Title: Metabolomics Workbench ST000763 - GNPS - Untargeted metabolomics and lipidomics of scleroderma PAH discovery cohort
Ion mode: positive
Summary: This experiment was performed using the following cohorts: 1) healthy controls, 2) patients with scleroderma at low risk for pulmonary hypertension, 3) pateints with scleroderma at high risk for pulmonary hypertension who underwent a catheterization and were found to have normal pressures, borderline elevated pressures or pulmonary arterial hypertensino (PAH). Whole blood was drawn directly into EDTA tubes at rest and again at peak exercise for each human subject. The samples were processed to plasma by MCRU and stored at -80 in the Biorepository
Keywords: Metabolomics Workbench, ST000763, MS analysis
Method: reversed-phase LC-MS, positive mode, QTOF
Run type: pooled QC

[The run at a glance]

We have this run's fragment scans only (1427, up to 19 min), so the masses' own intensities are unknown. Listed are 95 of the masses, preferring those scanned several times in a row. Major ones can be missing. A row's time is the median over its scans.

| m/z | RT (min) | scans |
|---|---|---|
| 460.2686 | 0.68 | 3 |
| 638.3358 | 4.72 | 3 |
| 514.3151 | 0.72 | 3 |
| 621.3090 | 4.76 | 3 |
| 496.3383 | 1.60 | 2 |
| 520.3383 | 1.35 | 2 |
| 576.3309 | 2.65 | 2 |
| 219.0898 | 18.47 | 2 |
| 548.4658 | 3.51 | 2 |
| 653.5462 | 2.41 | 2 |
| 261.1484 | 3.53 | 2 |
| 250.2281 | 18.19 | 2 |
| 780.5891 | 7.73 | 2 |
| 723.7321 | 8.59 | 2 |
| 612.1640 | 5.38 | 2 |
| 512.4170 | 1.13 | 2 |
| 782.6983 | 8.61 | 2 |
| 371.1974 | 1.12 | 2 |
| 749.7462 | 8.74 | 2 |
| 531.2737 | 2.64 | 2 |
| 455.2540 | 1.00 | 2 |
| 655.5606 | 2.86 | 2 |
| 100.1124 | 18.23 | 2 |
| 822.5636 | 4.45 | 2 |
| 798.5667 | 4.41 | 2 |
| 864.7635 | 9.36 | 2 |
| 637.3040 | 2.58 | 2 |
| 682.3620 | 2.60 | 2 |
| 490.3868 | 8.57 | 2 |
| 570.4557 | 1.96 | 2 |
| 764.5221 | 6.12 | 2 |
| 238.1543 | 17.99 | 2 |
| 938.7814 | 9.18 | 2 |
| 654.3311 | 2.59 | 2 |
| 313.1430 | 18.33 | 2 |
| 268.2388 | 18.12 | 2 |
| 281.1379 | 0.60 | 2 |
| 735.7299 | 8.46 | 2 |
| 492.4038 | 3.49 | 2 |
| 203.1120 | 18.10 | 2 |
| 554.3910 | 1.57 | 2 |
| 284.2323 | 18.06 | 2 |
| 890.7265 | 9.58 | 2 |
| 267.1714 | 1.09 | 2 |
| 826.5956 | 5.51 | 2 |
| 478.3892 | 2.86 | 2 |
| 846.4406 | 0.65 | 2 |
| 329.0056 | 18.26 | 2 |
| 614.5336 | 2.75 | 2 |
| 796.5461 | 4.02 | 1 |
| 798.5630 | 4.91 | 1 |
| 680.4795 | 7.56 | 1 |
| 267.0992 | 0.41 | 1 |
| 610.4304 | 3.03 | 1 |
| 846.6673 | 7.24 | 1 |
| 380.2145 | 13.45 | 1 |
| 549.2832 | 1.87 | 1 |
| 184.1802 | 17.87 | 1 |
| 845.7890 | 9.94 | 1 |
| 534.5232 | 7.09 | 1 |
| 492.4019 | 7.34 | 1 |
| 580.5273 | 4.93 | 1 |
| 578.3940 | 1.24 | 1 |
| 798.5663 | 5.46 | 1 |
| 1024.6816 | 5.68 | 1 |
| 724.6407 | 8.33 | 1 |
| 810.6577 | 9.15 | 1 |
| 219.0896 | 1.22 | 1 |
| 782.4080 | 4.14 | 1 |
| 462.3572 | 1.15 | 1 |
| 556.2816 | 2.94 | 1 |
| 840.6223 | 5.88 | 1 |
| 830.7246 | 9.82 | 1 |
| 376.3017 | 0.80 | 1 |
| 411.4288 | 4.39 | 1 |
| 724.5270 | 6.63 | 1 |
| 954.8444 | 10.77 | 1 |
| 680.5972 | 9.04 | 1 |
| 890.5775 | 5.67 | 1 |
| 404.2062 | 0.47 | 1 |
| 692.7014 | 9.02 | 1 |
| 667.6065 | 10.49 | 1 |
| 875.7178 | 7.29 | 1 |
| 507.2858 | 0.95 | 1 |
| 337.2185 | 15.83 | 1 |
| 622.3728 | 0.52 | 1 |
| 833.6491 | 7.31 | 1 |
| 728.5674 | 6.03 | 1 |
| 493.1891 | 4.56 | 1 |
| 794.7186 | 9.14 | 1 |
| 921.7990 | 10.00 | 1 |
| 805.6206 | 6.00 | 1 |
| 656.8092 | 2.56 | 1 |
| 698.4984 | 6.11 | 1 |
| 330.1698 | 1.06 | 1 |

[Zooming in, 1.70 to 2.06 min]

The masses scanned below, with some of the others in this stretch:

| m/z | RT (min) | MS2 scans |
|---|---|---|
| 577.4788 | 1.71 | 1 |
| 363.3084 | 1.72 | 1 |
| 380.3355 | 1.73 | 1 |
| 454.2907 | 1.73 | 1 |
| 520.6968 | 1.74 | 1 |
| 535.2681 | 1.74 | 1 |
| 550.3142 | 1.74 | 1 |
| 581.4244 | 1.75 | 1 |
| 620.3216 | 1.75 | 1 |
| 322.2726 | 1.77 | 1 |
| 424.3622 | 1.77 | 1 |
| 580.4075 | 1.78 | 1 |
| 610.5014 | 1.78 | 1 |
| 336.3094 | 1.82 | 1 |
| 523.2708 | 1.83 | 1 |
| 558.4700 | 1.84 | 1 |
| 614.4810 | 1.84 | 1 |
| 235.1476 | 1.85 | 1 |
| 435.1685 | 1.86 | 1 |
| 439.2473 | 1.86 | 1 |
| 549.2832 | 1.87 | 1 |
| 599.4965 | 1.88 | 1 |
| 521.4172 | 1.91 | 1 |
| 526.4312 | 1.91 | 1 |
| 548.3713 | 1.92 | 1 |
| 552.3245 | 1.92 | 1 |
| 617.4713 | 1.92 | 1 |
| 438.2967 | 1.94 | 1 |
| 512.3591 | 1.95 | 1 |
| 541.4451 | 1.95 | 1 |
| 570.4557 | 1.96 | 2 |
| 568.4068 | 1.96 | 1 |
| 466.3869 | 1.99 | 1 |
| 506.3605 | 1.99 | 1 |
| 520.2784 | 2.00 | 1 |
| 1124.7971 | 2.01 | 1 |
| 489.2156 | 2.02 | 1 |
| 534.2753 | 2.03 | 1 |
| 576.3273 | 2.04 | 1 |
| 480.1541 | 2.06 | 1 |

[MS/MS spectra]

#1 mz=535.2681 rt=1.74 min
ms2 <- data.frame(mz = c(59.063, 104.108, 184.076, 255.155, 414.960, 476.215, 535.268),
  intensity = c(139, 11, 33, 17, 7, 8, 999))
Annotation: Tentative composition C30H40NaO7+. This scan alone may not settle the call.

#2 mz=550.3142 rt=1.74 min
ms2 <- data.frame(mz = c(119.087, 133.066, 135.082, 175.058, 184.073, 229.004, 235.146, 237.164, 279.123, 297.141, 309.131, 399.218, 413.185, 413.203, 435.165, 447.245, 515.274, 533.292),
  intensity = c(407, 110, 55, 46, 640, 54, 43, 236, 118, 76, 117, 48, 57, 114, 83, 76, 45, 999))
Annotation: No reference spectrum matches. No formula scored well. Neutral losses: NH3 to 533.292. Small ions: 135.082 C9H11O+, 119.087 C9H11+.

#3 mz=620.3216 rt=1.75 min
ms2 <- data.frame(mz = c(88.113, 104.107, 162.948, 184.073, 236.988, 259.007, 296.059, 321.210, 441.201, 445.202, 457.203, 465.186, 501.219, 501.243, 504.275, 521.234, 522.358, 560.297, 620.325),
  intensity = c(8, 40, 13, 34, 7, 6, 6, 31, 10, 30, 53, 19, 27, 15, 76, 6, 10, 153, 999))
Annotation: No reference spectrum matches. No formula scored well. Small ions: 104.107 C5H14NO+, 88.113 C5H14N+. Possible markers: 104.107 (choline).

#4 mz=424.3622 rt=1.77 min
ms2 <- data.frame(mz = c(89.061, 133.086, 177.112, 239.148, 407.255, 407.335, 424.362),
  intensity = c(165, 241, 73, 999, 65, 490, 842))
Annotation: Peaks explained: 407.335 C22H47O6+, 239.148 C10H23O6+. [M+NH4]+ of C22H46O6; probably Laureth-5, CCCCCCCCCCCCOCCOCCOCCOCCOCCO or a near isomer. (p = 0.78) Likely class: Organooxygen compounds.

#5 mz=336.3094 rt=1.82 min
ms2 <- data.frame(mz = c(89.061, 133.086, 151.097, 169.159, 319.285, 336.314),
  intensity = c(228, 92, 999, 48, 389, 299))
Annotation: Peaks explained: 319.285 C18H39O4+, 169.159 C11H21O+, 151.097 C6H15O4+. [M+NH4]+ of C18H38O4; probably Triethylene Glycol Monododecyl Ether, CCCCCCCCCCCCOCCOCCOCCO or a near isomer. (p = 0.80) Likely class: Organooxygen compounds.

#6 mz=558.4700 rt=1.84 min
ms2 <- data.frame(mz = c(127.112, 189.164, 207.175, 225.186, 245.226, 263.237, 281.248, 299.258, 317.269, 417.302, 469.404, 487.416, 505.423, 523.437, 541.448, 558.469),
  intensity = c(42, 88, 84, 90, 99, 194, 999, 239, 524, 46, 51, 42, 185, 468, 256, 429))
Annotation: Peaks explained: 541.448 C32H61O6+, 523.437 C32H59O5+, 317.269 C18H37O4+, 299.258 C18H35O3+, 281.248 C18H33O2+, 263.237 C18H31O+. Tentative composition C32H64NO6+. (p = 0.89)

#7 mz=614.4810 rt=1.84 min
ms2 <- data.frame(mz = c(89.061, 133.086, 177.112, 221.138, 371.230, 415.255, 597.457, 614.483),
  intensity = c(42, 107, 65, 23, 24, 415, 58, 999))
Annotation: Assigned product ions: 597.457 C31H65O10+, 415.255 C18H39O10+, 177.112 C8H17O4+, 133.086 C6H13O3+. Ion C31H68NO10+, likely [M+NH4]+ of C31H64O10; structure open. (p = 0.85).
Possible structures for C31H64O10 [M+NH4]+ (probability): CCCCCCCCCCCCCOCCOCCOCCOCCOCCOCCOCCOCCOCCO, p=5%; CCCCCCCC(CCCCC)OCCOCCOCCOCCOCCOCCOCCOCCOCCO, p=5%; CCCCCCCCCCCC(C)OCCOCCOCCOCCOCCOCCOCCOCCOCCO (in silico), p=3%; something else, p=87%

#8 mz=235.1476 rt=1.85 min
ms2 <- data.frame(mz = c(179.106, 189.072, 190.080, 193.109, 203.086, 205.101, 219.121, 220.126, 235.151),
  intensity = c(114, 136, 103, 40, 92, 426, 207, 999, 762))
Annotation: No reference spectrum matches. Candidate ion formulas, none certain: C18H19+ 0.91.

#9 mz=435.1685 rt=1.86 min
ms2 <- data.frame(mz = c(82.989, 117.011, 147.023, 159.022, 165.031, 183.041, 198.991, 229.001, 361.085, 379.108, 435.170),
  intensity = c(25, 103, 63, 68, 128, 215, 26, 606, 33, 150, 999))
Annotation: Ion C19H33O7P2+, likely [M+H]+ of C19H32O7P2; structure open.

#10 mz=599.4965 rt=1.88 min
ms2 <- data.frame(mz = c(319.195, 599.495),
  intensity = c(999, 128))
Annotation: Tentative composition C34H67N2O6+. This ion alone may not settle the call.

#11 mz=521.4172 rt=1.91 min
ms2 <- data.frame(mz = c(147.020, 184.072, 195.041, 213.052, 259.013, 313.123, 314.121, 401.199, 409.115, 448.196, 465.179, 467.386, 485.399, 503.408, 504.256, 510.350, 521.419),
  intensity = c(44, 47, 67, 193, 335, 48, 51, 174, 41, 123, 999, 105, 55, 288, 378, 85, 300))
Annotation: Assigned product ions: 503.408 C32H55O4+, 485.399 C32H53O3+. Tentative composition C32H57O5+. Some main peaks are unassigned, so the spectrum may be mixed.

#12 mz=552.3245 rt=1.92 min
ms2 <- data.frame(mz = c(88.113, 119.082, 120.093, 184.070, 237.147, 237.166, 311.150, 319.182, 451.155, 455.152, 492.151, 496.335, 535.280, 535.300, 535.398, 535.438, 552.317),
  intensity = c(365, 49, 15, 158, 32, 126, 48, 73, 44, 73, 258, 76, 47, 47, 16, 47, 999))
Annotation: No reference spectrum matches. No formula scored well. Neutral losses: NH3 to 535.300. Small ions: 119.082 C4H11N2O2+, 88.113 C5H14N+.

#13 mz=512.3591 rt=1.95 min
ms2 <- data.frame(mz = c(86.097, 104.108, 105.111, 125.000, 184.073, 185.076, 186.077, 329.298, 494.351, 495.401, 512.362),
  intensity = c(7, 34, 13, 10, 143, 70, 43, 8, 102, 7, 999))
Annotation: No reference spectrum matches. No formula scored well. Neutral losses: H2O to 494.351. Small ions: 104.108 C5H14NO+, 86.097 C5H12N+. Possible markers: 104.108 (choline).

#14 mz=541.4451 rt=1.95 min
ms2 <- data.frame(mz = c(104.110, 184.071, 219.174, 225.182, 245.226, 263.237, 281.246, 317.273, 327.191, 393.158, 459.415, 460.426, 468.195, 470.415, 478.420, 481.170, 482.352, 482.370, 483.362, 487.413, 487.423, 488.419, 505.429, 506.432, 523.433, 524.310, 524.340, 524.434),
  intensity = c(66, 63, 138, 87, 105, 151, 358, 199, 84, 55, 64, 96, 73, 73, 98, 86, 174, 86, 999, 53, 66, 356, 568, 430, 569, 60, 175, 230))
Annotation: Tentative composition C32H61O6+. This scan alone may not settle the call.

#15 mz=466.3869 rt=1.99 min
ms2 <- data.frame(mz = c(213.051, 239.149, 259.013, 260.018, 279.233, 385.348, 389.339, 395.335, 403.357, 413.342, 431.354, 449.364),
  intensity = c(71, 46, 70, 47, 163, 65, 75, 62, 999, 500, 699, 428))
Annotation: Fragment formulas: 431.354 C28H47O3+, 403.357 C27H47O2+. A weak lead: FA 28:4;O2, C28H48O4, [M+NH4]+. (p = 0.58)

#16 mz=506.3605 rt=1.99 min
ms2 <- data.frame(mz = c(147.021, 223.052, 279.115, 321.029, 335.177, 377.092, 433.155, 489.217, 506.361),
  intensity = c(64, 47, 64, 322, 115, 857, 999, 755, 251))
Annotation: Tentative composition C26H53NO6P+. Some main peaks are unassigned, so the spectrum may be mixed.

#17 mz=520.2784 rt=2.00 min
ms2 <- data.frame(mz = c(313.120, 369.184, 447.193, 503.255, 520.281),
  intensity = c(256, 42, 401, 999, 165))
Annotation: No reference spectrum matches. Candidate ion formulas, none certain: C30H38N3O5+ 0.35; C21H48NO9P2+ 0.12. Neutral losses: NH3 to 503.255.

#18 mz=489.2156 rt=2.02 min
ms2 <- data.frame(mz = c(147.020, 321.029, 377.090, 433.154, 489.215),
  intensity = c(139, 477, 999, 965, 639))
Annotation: Tentative composition C23H39O7P2+. This ion alone may not settle the call. (p = 0.68)

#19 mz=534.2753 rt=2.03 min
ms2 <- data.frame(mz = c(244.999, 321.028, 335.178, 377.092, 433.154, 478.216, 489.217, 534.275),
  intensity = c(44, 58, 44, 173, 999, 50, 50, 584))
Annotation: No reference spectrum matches. Candidate ion formulas, none certain: C25H46NO7P2+ 0.09.

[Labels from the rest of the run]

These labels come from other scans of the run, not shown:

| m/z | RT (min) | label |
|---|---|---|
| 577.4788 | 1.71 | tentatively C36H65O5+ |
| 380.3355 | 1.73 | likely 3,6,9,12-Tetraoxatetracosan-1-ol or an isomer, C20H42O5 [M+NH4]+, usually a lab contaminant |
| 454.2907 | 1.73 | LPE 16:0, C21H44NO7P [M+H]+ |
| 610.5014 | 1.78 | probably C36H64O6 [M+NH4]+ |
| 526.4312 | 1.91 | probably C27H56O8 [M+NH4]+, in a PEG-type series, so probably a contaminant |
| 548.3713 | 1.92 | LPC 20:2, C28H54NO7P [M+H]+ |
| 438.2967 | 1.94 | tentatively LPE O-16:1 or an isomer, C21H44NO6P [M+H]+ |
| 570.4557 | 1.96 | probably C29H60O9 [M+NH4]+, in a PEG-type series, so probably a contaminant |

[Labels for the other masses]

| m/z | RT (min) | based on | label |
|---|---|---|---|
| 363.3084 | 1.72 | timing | probably [M+H]+ of the molecule that gives 380.3355 (likely 3,6,9,12-Tetraoxatetracosan-1-ol or an isomer), usually a lab contaminant |
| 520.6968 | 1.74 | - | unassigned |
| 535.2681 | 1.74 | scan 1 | tentatively C30H40NaO7+ |
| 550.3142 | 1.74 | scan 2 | unassigned |
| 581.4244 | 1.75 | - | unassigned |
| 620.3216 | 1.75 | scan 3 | unassigned |
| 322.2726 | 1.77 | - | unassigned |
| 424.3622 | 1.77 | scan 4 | likely Laureth-5 or an isomer, C22H46O6 [M+NH4]+, usually a lab contaminant |
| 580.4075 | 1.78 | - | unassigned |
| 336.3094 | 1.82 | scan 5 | likely Triethylene Glycol Monododecyl Ether or an isomer, C18H38O4 [M+NH4]+, usually a lab contaminant |
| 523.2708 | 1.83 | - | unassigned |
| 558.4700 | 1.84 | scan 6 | tentatively C32H64NO6+ |
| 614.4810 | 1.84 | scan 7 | probably C31H64O10 [M+NH4]+, in a PEG-type series, so probably a contaminant |
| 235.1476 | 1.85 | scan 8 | unassigned |
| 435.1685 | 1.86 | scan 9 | probably C19H32O7P2 [M+H]+ |
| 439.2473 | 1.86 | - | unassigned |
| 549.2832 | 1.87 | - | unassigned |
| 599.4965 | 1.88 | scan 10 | tentatively C34H67N2O6+ |
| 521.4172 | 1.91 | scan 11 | tentatively C32H57O5+ (the spectrum may be mixed) |
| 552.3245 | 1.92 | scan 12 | unassigned |
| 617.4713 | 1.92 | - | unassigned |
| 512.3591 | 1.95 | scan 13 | unassigned |
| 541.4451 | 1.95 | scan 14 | tentatively C32H61O6+ |
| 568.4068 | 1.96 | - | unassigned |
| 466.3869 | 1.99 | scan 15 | tentatively FA 28:4;O2, C28H48O4 [M+NH4]+ |
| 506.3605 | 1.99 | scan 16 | tentatively C26H53NO6P+ (the spectrum may be mixed) |
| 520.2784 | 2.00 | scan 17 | unassigned |
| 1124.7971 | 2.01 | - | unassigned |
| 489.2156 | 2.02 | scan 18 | tentatively C23H39O7P2+ |
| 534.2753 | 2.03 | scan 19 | unassigned |
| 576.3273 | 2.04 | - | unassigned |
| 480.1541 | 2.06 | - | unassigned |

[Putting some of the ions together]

- At 1.73 min, 2 masses probably come from one molecule, likely 3,6,9,12-Tetraoxatetracosan-1-ol or an isomer (C20H42O5), usually a lab contaminant: 380.3355 [M+NH4]+ and 363.3084 [M+H]+.